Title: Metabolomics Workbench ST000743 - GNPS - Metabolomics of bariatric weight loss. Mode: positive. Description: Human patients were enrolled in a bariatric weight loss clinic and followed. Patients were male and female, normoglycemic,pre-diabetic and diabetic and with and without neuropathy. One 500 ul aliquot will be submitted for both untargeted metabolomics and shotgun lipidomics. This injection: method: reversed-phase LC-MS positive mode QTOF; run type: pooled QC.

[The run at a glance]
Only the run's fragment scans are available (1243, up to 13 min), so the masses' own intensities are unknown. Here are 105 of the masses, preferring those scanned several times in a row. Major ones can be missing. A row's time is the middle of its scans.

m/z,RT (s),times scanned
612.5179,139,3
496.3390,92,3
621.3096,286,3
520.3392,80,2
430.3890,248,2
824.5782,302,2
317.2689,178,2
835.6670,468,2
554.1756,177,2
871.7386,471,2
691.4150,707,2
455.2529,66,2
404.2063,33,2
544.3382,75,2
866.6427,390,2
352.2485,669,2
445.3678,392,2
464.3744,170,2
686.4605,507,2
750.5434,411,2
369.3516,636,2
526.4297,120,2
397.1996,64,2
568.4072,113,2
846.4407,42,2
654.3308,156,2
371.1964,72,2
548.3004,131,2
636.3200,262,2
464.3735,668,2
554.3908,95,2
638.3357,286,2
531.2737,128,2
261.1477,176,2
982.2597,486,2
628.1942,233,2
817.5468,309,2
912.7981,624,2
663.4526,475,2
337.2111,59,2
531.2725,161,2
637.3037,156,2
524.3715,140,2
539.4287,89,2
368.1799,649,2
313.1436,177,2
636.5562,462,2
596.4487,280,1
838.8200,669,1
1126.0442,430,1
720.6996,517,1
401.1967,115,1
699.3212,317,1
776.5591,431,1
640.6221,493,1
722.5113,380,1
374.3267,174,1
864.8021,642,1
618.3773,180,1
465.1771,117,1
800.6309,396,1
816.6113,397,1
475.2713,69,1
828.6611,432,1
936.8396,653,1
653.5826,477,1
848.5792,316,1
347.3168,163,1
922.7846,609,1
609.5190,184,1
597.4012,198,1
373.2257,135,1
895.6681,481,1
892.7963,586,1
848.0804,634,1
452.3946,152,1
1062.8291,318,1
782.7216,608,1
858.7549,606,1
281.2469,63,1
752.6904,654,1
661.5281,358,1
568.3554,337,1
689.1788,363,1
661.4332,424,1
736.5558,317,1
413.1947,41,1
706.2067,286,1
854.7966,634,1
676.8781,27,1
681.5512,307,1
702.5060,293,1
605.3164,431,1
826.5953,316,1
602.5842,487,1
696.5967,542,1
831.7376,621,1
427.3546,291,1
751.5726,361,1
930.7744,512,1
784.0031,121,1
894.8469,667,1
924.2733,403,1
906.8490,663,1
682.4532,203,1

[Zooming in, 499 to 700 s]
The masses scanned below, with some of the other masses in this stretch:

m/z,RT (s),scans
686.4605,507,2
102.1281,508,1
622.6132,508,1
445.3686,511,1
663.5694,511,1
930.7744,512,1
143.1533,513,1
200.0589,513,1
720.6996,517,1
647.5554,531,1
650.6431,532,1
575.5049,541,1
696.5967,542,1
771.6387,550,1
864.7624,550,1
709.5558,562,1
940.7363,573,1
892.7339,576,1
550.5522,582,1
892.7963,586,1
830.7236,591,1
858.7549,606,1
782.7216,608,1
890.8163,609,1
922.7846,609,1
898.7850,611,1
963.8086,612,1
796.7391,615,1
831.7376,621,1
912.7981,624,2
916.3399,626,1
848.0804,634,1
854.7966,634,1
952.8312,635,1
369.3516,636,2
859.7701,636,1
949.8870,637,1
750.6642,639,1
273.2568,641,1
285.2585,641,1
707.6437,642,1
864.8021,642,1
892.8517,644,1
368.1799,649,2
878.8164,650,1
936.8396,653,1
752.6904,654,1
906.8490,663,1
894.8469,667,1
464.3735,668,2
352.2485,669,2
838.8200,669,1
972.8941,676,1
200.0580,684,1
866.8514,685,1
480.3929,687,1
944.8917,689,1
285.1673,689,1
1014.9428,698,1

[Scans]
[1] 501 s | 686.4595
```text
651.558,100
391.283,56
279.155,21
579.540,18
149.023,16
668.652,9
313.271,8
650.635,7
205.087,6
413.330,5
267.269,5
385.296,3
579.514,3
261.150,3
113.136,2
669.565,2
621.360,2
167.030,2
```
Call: Best ion formula, uncertain: C40H64NO8+. Another ion of the same compound would help confirm this.

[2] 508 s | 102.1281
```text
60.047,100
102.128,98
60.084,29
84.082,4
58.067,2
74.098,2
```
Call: Best ion formula, uncertain: C6H16N+.

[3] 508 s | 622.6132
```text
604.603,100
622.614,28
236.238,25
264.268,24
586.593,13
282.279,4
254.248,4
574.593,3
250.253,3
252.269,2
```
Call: Tentatively the lipid Cer 40:1;O2 (C40H79NO3, [M+H]+). Estimated probability 0.56.
Fragment ions:
m/z 236.238 C16H30N+
m/z 254.248 C16H32NO+
m/z 264.268 C18H34N+
m/z 282.279 C18H36NO+
m/z 586.593 C40H76NO+ (loss of 2 H2O)
m/z 604.603 C40H78NO2+ (loss of H2O)
m/z 622.614 C40H80NO3+ (precursor)

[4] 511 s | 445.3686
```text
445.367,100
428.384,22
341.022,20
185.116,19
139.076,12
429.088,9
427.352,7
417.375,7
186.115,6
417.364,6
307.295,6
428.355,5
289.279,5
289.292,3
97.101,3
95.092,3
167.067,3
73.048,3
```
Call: Losses from the precursor: CO to 417.375. Small ions: 139.076 C8H11O2+, 97.101 C7H13+.

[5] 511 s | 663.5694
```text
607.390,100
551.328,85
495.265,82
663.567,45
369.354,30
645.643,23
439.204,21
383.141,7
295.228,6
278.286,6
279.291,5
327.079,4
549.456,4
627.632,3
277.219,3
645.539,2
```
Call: The ion is C45H75O3+. This scan alone may not settle the call.

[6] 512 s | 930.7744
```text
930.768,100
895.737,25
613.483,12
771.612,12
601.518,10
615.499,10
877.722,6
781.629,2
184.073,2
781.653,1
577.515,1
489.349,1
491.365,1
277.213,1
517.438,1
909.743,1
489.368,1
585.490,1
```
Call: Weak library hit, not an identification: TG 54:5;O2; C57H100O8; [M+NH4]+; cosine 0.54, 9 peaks. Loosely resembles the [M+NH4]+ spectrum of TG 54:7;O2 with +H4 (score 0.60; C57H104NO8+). Losses from the precursor: H2O + NH3 to 895.737.

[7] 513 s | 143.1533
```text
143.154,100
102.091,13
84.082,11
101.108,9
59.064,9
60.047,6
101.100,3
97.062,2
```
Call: Best ion formula, uncertain: C8H19N2+. The call may need more than this one scan.

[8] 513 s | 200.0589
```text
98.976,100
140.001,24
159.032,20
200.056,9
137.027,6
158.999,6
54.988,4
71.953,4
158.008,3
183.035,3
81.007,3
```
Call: Probably not a sample metabolite as such: calcium adduct ion, CaC7H14NO3+. Estimated probability 0.58.

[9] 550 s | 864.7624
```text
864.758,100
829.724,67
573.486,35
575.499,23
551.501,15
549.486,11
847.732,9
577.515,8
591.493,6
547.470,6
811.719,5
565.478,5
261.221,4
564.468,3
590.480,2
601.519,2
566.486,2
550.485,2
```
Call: Losses from the precursor: NH3 to 847.732, H2O + NH3 to 829.724.

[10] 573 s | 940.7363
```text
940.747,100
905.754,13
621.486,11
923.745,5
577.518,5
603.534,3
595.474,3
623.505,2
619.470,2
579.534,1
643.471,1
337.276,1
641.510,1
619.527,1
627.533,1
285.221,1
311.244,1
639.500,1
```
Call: The ion is C61H98NO6+. Estimated probability 0.93. Class: Glycerolipids.
Fragment ions:
m/z 285.221 C20H29O+
m/z 577.518 C37H69O4+
m/z 579.534 C37H71O4+
m/z 603.534 C39H71O4+
m/z 619.470 C41H63O4+
m/z 621.486 C41H65O4+
m/z 623.505 C41H67O4+
m/z 627.533 C41H71O4+
m/z 639.500 C41H67O5+
m/z 641.510 C41H69O5+
m/z 643.471 C43H63O4+
m/z 940.747 C61H98NO6+ (precursor)

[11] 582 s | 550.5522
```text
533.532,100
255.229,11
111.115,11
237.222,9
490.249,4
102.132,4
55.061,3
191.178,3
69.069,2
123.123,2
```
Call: Candidate ion formulas, none certain: C36H72NO2+, score 0.36.

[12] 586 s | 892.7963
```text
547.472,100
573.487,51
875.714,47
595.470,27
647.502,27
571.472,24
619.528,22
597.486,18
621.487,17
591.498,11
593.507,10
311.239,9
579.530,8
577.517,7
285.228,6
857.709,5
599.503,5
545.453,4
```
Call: Best ion formula, uncertain: C55H106NO7+.

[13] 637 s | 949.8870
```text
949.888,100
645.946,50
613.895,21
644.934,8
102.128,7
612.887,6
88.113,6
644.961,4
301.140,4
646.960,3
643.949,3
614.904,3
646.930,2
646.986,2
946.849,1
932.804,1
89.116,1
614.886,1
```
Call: Small ions: 102.128 C6H16N+, 88.113 C5H14N+.

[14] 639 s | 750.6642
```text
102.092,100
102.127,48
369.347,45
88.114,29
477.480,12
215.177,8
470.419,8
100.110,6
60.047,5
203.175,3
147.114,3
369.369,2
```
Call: Small ions: 102.127 C6H16N+, 102.092 C5H12NO+.

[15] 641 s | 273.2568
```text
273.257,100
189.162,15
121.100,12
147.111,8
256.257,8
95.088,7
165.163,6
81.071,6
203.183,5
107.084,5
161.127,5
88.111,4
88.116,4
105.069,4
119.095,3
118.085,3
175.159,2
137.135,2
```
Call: Best ion formula, uncertain: C20H33+.

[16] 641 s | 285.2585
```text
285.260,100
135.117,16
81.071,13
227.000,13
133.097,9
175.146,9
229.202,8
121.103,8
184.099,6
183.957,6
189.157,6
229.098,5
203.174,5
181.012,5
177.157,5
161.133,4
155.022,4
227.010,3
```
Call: Small ions: 161.133 C12H17+, 135.117 C10H15+, 81.071 C6H9+.

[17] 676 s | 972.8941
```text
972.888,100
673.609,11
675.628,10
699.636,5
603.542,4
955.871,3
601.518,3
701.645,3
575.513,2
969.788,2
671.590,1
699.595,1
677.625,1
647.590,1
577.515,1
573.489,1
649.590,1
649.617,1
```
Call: The ion is C62H118NO6+. Estimated probability 1.00.
Fragment ions:
m/z 573.489 C37H65O4+
m/z 601.518 C39H69O4+
m/z 673.609 C44H81O4+
m/z 675.628 C44H83O4+
m/z 701.645 C46H85O4+
m/z 955.871 C62H115O6+ (loss of NH3)
m/z 972.888 C62H118NO6+ (precursor)

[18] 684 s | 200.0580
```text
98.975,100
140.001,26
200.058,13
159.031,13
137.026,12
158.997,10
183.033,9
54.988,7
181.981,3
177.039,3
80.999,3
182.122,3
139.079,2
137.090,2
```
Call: Probably not a sample metabolite as such: calcium adduct ion, CaC7H14NO3+. Estimated probability 0.58.

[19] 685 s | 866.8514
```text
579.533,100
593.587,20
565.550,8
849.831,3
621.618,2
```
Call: Best ion formula, uncertain: C55H112NO5+.

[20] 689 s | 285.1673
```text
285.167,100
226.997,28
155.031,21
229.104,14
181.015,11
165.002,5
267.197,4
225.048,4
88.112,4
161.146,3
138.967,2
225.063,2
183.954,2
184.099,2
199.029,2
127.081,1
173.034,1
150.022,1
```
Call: Losses from the precursor: C4H8 to 229.104. Small ions: 88.112 C5H14N+.

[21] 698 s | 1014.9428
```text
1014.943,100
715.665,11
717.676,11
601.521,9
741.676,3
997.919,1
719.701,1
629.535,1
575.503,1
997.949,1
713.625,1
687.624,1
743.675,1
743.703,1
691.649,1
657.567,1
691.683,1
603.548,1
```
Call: The ion is C65H124NO6+. Estimated probability 0.99.
Fragment ions:
m/z 575.503 C37H67O4+
m/z 601.521 C39H69O4+
m/z 629.535 C40H71NO4+•
m/z 717.676 C47H89O4+
m/z 741.676 C49H89O4+
m/z 997.919 C65H121O6+ (loss of NH3)
m/z 1014.943 C65H124NO6+ (precursor)

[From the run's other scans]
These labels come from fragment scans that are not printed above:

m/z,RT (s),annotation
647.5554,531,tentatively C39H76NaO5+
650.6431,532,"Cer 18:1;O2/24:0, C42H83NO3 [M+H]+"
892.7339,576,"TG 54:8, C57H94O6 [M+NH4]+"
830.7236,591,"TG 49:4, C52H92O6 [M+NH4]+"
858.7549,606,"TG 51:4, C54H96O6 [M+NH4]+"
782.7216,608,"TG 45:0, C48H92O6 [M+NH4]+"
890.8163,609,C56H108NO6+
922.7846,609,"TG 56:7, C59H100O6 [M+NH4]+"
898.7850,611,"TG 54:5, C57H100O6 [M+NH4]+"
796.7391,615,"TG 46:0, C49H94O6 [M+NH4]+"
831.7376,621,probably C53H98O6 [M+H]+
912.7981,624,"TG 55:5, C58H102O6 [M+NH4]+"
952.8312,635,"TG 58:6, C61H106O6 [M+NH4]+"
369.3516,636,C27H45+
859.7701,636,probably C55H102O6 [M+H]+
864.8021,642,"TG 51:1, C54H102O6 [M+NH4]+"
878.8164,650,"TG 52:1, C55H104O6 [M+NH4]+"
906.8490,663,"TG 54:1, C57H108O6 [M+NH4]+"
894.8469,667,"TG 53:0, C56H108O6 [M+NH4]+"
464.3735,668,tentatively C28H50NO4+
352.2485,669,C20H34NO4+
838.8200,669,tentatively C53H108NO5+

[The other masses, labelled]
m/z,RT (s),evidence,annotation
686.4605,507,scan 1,tentatively C40H64NO8+
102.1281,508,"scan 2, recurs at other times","tentatively C6H16N+ (perhaps background, or a peak's tail)"
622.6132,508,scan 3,"tentatively Cer 40:1;O2, C40H79NO3 [M+H]+"
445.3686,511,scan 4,not assigned
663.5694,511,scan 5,probably C45H75O3+
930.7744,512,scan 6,not assigned
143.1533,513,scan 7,tentatively C8H19N2+
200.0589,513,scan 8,probably a calcium adduct ion
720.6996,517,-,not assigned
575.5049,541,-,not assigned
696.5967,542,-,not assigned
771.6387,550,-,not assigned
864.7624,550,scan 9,not assigned
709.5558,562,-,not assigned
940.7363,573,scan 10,C61H98NO6+
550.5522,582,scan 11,not assigned
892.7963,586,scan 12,tentatively C55H106NO7+
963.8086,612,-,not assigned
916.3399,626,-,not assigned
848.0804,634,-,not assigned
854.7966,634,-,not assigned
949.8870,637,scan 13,not assigned
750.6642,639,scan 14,not assigned
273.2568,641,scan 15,tentatively C20H33+
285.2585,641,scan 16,not assigned
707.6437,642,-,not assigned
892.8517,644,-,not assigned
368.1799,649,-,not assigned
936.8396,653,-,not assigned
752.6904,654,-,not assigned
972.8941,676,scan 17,C62H118NO6+
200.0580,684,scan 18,probably a calcium adduct ion
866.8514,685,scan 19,tentatively C55H112NO5+
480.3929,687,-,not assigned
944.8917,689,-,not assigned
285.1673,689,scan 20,not assigned
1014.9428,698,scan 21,C65H124NO6+